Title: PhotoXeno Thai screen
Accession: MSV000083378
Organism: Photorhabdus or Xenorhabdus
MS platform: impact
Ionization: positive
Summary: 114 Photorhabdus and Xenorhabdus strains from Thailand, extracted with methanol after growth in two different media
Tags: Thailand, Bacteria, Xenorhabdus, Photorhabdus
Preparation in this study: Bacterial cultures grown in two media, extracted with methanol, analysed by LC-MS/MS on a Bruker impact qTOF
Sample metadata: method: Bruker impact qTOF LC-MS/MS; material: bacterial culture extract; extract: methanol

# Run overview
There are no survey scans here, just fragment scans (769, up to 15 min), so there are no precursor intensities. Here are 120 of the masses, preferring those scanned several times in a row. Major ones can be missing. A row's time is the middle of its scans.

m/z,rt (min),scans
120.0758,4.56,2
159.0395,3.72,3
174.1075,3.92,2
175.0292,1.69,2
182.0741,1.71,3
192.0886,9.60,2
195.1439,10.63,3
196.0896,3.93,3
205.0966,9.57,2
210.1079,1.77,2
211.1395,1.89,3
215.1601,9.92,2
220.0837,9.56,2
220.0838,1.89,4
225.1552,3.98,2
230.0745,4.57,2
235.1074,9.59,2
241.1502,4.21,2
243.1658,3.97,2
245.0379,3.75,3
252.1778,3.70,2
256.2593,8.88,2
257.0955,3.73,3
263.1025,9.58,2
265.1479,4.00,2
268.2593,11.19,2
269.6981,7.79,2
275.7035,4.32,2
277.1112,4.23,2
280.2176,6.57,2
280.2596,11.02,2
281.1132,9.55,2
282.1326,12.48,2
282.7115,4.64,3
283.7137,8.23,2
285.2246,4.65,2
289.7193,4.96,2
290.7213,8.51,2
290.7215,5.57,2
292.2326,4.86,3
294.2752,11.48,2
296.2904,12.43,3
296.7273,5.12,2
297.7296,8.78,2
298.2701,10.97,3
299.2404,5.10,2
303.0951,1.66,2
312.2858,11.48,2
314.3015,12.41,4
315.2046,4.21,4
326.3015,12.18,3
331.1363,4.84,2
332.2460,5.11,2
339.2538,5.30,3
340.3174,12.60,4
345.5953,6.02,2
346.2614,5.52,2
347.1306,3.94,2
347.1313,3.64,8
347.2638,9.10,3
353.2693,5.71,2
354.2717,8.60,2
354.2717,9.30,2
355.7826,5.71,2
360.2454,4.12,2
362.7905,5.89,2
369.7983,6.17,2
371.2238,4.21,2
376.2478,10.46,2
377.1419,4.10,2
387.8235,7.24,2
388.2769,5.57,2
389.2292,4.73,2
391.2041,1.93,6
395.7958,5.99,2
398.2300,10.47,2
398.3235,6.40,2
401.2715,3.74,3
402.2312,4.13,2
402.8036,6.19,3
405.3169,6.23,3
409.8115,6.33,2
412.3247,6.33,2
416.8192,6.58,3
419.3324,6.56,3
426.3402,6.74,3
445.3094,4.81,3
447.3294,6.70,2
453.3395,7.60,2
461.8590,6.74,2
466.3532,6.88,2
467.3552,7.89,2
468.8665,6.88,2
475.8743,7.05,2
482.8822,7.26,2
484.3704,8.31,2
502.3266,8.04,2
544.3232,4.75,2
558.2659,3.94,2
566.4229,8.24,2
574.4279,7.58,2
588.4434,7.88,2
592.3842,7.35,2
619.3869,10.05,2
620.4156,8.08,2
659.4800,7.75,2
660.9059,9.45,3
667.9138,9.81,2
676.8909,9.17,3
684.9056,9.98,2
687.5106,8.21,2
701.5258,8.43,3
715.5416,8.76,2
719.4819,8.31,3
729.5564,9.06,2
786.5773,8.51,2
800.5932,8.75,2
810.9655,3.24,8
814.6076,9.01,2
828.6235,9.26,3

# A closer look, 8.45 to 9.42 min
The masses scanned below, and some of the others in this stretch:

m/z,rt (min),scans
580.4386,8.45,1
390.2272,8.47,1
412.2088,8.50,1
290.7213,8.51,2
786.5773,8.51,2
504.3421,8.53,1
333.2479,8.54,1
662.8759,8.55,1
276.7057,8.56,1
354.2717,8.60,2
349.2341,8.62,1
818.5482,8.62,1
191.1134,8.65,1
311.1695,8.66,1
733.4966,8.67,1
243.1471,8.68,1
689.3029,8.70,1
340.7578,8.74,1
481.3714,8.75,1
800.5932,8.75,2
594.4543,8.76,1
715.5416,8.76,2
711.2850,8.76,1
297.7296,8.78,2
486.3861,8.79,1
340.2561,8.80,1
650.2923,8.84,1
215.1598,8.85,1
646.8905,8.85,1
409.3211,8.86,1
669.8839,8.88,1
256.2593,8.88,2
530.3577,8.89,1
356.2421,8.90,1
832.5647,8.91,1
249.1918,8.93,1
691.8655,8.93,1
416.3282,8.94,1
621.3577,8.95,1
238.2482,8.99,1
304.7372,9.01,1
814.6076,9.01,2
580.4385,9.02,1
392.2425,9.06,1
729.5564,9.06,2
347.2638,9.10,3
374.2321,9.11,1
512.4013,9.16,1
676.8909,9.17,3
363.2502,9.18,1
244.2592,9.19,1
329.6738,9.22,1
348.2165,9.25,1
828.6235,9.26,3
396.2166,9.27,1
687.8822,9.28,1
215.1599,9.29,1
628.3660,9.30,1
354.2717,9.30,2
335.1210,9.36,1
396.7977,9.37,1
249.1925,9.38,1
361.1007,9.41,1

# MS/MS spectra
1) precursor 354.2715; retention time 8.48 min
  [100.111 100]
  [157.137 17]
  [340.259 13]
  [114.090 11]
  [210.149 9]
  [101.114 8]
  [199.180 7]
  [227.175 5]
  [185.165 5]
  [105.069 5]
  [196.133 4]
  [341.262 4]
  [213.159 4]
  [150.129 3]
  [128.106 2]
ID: Formula candidates: C19H36N3O3+ 0.21. Small ions: 100.111 C6H14N+.

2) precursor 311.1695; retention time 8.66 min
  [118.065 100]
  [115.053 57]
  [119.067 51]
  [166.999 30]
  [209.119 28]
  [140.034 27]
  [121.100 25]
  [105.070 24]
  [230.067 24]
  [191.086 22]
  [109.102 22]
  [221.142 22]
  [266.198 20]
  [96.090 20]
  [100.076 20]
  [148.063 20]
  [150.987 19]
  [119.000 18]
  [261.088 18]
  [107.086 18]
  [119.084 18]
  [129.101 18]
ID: Ion formula probably C19H23N2O2+. A better scan would help confirm this.
Annotated peaks:
  100.076: C5H10NO+
  105.070: C8H9+
  107.086: C8H11+
  109.102: C8H13+
  115.053: C9H7+
  118.065: C8H8N+
  119.084: C9H11+
  121.100: C9H13+
  129.101: C6H13N2O+
  191.086: C15H11+

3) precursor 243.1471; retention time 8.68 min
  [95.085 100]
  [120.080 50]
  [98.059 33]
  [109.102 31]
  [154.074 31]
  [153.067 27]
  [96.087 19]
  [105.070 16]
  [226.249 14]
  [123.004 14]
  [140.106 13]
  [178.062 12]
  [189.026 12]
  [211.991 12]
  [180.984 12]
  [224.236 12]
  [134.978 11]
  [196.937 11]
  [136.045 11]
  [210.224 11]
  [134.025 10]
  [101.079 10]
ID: Ion formula probably C15H19N2O+. A better scan would help confirm this.
Annotated peaks:
  95.085: C7H11+
  98.059: C5H8NO+
  105.070: C8H9+
  109.102: C8H13+
  120.080: C8H10N+
  140.106: C8H14NO+
  153.067: C12H9+

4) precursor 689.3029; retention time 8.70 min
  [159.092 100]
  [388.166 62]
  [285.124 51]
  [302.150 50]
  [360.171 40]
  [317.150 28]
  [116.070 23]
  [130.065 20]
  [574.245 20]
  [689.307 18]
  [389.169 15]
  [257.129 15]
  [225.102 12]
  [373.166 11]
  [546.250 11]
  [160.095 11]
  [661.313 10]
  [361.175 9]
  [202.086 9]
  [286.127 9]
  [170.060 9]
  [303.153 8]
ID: Neutral formula C39H40N6O6 ([M+H]+); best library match xeneprotide A, SMILES CC1OC(=O)C2CCCN2C(=O)C(Cc2c[nH]c3ccccc23)NC(=O)C(Cc2c[nH]c3ccccc23)NC(=O)C1NC(=O)Cc1ccccc1. Compound class: Organic acids and derivatives / Peptidomimetics.
Annotated peaks:
  116.070: C5H10NO2+
  130.065: C9H8N+ indolylmethyl (quinolinium)
  159.092: C10H11N2+ tryptophan immonium
  170.060: C11H8NO+
  202.086: C12H12NO2+
  225.102: C14H13N2O+
  574.245: C34H32N5O4+
  661.313: C38H41N6O5+
  689.307: C39H41N6O6+ (precursor)

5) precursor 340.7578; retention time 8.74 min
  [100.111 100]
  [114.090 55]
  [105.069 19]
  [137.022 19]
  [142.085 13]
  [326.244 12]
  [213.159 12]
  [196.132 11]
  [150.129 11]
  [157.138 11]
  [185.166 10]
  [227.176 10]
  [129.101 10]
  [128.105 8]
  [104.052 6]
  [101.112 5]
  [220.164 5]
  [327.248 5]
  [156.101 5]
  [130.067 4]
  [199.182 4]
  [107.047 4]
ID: Small ions: 100.111 C6H14N+.

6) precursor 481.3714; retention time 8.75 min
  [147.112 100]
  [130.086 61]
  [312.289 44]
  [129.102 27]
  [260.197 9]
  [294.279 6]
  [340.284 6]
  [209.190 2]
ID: Ion formula probably C26H49N4O4+.
Annotated peaks:
  129.102: C6H13N2O+
  130.086: C6H12NO2+
  147.112: C6H15N2O2+
  294.279: C19H36NO+
  312.289: C19H38NO2+
  340.284: C20H38NO3+

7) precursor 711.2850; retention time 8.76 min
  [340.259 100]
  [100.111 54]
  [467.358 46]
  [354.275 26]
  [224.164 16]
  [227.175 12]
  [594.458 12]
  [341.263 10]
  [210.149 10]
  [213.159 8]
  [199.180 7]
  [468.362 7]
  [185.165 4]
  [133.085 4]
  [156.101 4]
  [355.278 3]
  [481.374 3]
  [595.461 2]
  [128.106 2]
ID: Elutes with scan 4, and together they fit one molecule, C39H40N6O6, as [M+H]+ there and [M+Na]+ here. The ion is then C39H40N6NaO6+.

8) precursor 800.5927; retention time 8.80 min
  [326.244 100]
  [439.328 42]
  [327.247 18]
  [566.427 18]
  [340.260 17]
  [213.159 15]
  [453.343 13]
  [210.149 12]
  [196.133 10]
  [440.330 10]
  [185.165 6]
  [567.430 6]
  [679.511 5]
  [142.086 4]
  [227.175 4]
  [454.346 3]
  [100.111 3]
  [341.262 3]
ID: Ion C44H78N7O6+, likely [M+H]+ of C44H77N7O6; structure open.
Structure candidates for C44H77N7O6 [M+H]+, most likely first:
  12% CNC(C(=O)NC(C(=O)N(C)C(C(=O)N(C)C(C(=O)N(C)C(C(=O)N(C)C(CC(C)C)C(=O)NCCc1ccccc1)C(C)C)C(C)C)C(C)C)C(C)C)C(C)C (in silico)
  6% Rhabdopeptide 5, CNC(CC(C)C)C(=O)N(C)C(C(=O)NC(C(=O)N(C)C(C(=O)N(C)C(C(=O)N(C)C(C(=O)NCCc1ccccc1)C(C)C)C(C)C)C(C)C)C(C)C)C(C)C
  82% other
Annotated peaks:
  185.165: C10H21N2O+
  196.133: C11H18NO2+
  210.149: C12H20NO2+
  213.159: C11H21N2O2+

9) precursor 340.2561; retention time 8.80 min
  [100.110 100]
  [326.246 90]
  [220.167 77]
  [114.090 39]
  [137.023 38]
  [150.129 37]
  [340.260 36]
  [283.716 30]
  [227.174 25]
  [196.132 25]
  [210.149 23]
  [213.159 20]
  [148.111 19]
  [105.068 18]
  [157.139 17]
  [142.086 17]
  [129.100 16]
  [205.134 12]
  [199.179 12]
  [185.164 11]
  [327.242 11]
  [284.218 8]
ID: Small ions: 100.110 C6H14N+.

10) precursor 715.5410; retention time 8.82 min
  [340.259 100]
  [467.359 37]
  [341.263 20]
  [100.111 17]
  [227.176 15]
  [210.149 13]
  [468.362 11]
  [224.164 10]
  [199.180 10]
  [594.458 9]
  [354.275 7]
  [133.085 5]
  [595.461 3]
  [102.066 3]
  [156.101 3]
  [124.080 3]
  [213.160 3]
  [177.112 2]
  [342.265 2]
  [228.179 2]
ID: Ion formula probably C40H71N6O5+.
Annotated peaks:
  100.111: C6H14N+
  199.180: C11H23N2O+
  210.149: C12H20NO2+
  224.164: C13H22NO2+

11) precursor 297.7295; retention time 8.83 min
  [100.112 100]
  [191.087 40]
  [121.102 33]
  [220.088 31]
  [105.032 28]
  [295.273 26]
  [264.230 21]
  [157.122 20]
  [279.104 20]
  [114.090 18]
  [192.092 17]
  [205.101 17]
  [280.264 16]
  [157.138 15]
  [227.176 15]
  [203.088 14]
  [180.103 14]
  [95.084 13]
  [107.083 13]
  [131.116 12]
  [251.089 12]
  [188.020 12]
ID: Unknown.

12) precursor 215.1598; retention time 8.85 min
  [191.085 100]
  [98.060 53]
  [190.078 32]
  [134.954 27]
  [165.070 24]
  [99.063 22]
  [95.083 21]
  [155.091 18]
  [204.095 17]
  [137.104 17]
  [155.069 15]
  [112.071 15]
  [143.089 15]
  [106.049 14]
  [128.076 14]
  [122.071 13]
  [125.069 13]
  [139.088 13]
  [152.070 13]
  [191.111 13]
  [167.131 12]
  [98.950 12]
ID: Unassigned.

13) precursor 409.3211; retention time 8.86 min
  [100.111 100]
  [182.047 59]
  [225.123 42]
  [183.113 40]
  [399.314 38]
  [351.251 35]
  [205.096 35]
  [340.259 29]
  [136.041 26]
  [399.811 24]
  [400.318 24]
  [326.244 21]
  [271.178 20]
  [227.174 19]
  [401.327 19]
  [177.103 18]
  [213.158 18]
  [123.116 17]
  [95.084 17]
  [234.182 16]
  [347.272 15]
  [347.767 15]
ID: Small ions: 100.111 C6H14N+.

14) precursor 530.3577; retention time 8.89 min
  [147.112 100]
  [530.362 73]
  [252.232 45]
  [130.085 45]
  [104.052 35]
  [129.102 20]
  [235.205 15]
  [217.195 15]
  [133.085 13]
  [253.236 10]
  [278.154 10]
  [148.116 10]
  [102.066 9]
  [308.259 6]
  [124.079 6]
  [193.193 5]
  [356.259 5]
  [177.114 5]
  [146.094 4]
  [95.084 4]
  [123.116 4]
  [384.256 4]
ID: Ion formula probably C27H52N3O5S+.
Structure candidates for C27H51N3O5S [M+H]+, most likely first:
  19% CCCCCCC=CCCCCCC(O)CC(=O)NC(CCSC)C(=O)NC(CCCCN)C(=O)O (in silico)
  81% other
Annotated peaks:
  95.084: C7H11+
  102.066: C3H8N3O+
  104.052: C4H10NS+
  123.116: C9H15+
  129.102: C6H13N2O+
  130.085: C6H12NO2+
  147.112: C6H15N2O2+
  193.193: C14H25+
  235.205: C16H27O+
  252.232: C16H30NO+
  308.259: C19H34NO2+
  356.259: C20H38NO2S+
  530.362: C27H52N3O5S+ (precursor)

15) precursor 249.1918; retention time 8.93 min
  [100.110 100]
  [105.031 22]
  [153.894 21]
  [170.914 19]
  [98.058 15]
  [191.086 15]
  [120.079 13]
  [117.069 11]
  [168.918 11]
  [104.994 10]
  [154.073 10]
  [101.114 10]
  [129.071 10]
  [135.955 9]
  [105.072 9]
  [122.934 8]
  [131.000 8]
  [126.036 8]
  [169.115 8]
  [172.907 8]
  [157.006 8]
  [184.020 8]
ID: Small ions: 100.110 C6H14N+.

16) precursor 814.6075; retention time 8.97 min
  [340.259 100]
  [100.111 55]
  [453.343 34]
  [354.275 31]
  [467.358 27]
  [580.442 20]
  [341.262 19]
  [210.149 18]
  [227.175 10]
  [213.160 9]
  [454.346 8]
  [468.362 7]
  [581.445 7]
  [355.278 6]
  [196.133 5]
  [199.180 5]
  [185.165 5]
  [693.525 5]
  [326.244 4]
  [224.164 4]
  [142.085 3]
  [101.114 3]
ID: Ion formula probably C45H80N7O6+.
Annotated peaks:
  100.111: C6H14N+
  185.165: C10H21N2O+
  196.133: C11H18NO2+
  199.180: C11H23N2O+
  210.149: C12H20NO2+
  213.160: C11H21N2O2+
  227.175: C12H23N2O2+

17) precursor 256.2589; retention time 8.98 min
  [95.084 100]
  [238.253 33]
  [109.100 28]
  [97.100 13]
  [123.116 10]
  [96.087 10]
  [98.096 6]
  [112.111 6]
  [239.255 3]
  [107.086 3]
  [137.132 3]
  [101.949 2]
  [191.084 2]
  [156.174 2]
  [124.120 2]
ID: Ion formula probably C16H34NO+. A better scan would help confirm this.
Annotated peaks:
  95.084: C7H11+
  97.100: C7H13+
  98.096: C6H12N+
  109.100: C8H13+
  112.111: C7H14N+
  123.116: C9H15+
  238.253: C16H32N+

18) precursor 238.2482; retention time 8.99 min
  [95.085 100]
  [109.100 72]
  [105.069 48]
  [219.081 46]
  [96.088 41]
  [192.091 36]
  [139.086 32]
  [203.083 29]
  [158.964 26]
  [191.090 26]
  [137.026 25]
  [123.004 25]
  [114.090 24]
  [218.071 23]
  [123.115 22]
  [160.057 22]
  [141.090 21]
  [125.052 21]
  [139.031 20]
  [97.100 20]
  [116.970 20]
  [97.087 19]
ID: Unknown.

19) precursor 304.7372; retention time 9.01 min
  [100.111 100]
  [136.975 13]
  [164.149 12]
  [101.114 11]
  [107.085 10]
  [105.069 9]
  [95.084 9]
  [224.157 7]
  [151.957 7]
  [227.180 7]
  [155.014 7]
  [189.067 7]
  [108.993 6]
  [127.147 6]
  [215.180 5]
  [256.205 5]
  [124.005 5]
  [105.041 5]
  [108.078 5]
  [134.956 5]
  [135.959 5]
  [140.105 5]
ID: Small ions: 100.111 C6H14N+.

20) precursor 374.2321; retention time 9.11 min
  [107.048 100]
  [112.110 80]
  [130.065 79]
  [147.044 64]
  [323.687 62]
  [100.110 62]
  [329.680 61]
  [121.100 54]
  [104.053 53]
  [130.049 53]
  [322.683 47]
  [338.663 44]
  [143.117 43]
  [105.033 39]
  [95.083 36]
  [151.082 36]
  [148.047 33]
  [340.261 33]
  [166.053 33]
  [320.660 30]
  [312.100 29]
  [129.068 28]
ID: Ion formula probably C19H36NO4S+. This ion alone may not settle the call.
Annotated peaks:
  100.110: C6H14N+
  104.053: C4H10NS+
  105.033: C7H5O+
  107.048: C7H7O+
  112.110: C7H14N+
  121.100: C9H13+
  129.068: C10H9+
  130.049: C5H8NO3+
  130.065: C9H8N+
  147.044: C9H7O2+
  166.053: C5H12NO3S+

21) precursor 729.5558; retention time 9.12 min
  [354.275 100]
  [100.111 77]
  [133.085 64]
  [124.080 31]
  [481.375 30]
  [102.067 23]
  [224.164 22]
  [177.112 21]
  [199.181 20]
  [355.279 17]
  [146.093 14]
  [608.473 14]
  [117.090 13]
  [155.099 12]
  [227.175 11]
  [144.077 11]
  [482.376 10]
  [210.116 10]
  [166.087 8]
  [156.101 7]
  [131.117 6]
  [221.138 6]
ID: Ion C41H73N6O5+, likely [M+H]+ of C41H72N6O5; structure open.
Structure candidates for C41H72N6O5 [M+H]+, most likely first:
  6% CNC(CC(C)C)C(=O)N(C)C(CC(C)C)C(=O)NC(C(=O)N(C)C(CC(C)C)C(=O)N(C)C(CC(C)C)C(=O)NCCc1ccccc1)C(C)C
  6% CNC(CC(C)C)C(=O)NC(C(=O)N(C)C(CC(C)C)C(=O)N(C)C(CC(C)C)C(=O)N(C)C(CC(C)C)C(=O)NCCc1ccccc1)C(C)C (in silico)
  88% other
Annotated peaks:
  100.111: C6H14N+
  102.067: C3H8N3O+
  117.090: C6H13O2+
  131.117: C6H15N2O+
  156.101: C8H14NO2+
  199.181: C11H23N2O+
  210.116: C5H16N5O4+
  224.164: C13H22NO2+
  227.175: C12H23N2O2+

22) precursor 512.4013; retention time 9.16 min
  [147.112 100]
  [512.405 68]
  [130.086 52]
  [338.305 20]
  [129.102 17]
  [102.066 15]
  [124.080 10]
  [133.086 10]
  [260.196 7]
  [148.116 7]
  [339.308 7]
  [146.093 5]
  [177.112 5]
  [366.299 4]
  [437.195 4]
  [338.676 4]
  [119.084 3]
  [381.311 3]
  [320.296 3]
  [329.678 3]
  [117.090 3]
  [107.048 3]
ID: Ion C28H54N3O5+, likely [M+H]+ of C28H53N3O5; structure open.
Annotated peaks:
  102.066: C3H8N3O+
  129.102: C6H13N2O+
  130.086: C6H12NO2+
  147.112: C6H15N2O2+
  260.196: C12H26N3O3+
  338.305: C21H40NO2+
  366.299: C22H40NO3+
  512.405: C28H54N3O5+ (precursor)

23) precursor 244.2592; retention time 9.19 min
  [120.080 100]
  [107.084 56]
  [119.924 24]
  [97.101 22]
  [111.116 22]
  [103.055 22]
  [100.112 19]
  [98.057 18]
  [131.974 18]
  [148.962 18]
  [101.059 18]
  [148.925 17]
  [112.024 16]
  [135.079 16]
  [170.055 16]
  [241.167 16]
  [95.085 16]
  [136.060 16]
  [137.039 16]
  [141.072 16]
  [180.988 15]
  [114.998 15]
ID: Ion formula probably C15H34NO+. A better scan would help confirm this. Some main peaks are unassigned, so the spectrum may be mixed.

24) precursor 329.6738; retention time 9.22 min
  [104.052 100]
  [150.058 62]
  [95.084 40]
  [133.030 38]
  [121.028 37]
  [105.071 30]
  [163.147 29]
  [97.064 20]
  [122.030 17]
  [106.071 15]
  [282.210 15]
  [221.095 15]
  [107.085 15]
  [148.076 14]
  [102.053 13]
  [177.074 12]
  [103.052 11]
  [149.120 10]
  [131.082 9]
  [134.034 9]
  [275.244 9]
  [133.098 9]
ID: Small ions: 102.053 C4H8NO2+.

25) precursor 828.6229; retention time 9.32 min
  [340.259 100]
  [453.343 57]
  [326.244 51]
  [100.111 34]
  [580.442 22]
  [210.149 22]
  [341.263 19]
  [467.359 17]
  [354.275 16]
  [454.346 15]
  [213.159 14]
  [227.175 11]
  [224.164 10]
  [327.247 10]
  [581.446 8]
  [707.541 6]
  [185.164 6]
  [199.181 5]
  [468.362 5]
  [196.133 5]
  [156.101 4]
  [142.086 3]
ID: Ion formula probably C46H82N7O6+.
Annotated peaks:
  100.111: C6H14N+
  185.164: C10H21N2O+
  196.133: C11H18NO2+
  199.181: C11H23N2O+
  210.149: C12H20NO2+
  213.159: C11H21N2O2+
  224.164: C13H22NO2+
  227.175: C12H23N2O2+

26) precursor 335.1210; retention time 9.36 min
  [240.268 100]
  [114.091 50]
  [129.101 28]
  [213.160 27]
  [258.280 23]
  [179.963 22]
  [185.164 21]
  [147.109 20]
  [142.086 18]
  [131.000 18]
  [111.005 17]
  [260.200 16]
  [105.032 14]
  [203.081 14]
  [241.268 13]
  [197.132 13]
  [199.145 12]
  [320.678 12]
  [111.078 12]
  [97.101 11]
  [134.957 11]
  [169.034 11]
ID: Neutral losses: C5H8O4 to 203.081. Small ions: 97.101 C7H13+.

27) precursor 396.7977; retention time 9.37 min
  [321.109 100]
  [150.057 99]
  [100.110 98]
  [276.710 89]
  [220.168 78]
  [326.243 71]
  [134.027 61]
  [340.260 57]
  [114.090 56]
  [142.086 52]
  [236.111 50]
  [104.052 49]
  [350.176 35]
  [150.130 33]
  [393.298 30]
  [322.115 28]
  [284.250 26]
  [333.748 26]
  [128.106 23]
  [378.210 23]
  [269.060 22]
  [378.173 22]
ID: Small ions: 100.110 C6H14N+.

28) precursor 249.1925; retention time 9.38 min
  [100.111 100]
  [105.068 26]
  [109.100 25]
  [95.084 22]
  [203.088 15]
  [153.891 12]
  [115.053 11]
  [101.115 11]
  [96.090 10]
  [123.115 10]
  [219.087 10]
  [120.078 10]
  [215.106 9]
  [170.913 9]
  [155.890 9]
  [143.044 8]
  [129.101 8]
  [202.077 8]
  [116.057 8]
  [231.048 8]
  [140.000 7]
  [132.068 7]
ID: Formula candidates: C15H25N2O+ 0.11. Small ions: 100.111 C6H14N+.

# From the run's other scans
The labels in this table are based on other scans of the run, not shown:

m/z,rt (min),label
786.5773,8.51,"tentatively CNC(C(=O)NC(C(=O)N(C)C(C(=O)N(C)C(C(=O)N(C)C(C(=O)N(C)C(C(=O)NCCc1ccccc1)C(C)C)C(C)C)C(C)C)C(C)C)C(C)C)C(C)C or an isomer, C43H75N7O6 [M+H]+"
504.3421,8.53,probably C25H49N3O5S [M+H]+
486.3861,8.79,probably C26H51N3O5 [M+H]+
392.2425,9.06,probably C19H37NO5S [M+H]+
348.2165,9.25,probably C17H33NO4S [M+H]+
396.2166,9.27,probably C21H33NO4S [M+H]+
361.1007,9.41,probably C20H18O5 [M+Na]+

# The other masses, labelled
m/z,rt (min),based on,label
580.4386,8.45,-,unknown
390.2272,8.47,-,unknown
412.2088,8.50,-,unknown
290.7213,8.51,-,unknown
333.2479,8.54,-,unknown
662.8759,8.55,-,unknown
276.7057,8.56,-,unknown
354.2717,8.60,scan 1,unknown
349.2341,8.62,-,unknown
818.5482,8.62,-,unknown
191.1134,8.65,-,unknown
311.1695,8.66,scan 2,tentatively C19H23N2O2+
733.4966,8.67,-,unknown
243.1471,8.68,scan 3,tentatively C15H19N2O+
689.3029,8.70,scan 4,"putatively xeneprotide A, C39H40N6O6 [M+H]+"
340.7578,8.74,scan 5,unknown
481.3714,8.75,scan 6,tentatively C26H49N4O4+
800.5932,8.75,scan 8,probably C44H77N7O6 [M+H]+
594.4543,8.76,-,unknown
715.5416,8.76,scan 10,tentatively C40H71N6O5+
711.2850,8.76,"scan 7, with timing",probably [M+Na]+ of the molecule that gives 689.3029 (putatively xeneprotide A)
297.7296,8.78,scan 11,unknown
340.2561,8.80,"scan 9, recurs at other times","unknown (perhaps background, or a peak's tail)"
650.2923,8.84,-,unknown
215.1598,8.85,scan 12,unknown
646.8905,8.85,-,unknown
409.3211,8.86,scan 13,unknown
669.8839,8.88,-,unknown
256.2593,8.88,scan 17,tentatively C16H34NO+
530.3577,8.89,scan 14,tentatively C27H52N3O5S+
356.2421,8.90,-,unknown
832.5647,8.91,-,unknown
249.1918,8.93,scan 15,unknown
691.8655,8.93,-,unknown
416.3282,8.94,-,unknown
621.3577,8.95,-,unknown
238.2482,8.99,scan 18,unknown
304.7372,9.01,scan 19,unknown
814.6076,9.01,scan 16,tentatively C45H80N7O6+
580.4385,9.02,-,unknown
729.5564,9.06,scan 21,probably C41H72N6O5 [M+H]+
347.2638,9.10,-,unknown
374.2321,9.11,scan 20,tentatively C19H36NO4S+
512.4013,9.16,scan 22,probably C28H53N3O5 [M+H]+
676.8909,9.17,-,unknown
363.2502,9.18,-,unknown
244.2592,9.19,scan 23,tentatively C15H34NO+ (the spectrum may be mixed)
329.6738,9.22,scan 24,unknown
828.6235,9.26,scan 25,tentatively C46H82N7O6+
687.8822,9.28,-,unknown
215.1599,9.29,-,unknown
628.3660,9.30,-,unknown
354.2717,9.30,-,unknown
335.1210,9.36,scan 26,unknown
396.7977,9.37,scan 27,unknown
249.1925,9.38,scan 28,unknown

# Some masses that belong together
- At 8.70 min, 2 masses probably come from one molecule, putatively xeneprotide A (C39H40N6O6): 689.3029 [M+H]+ and 711.2850 [M+Na]+.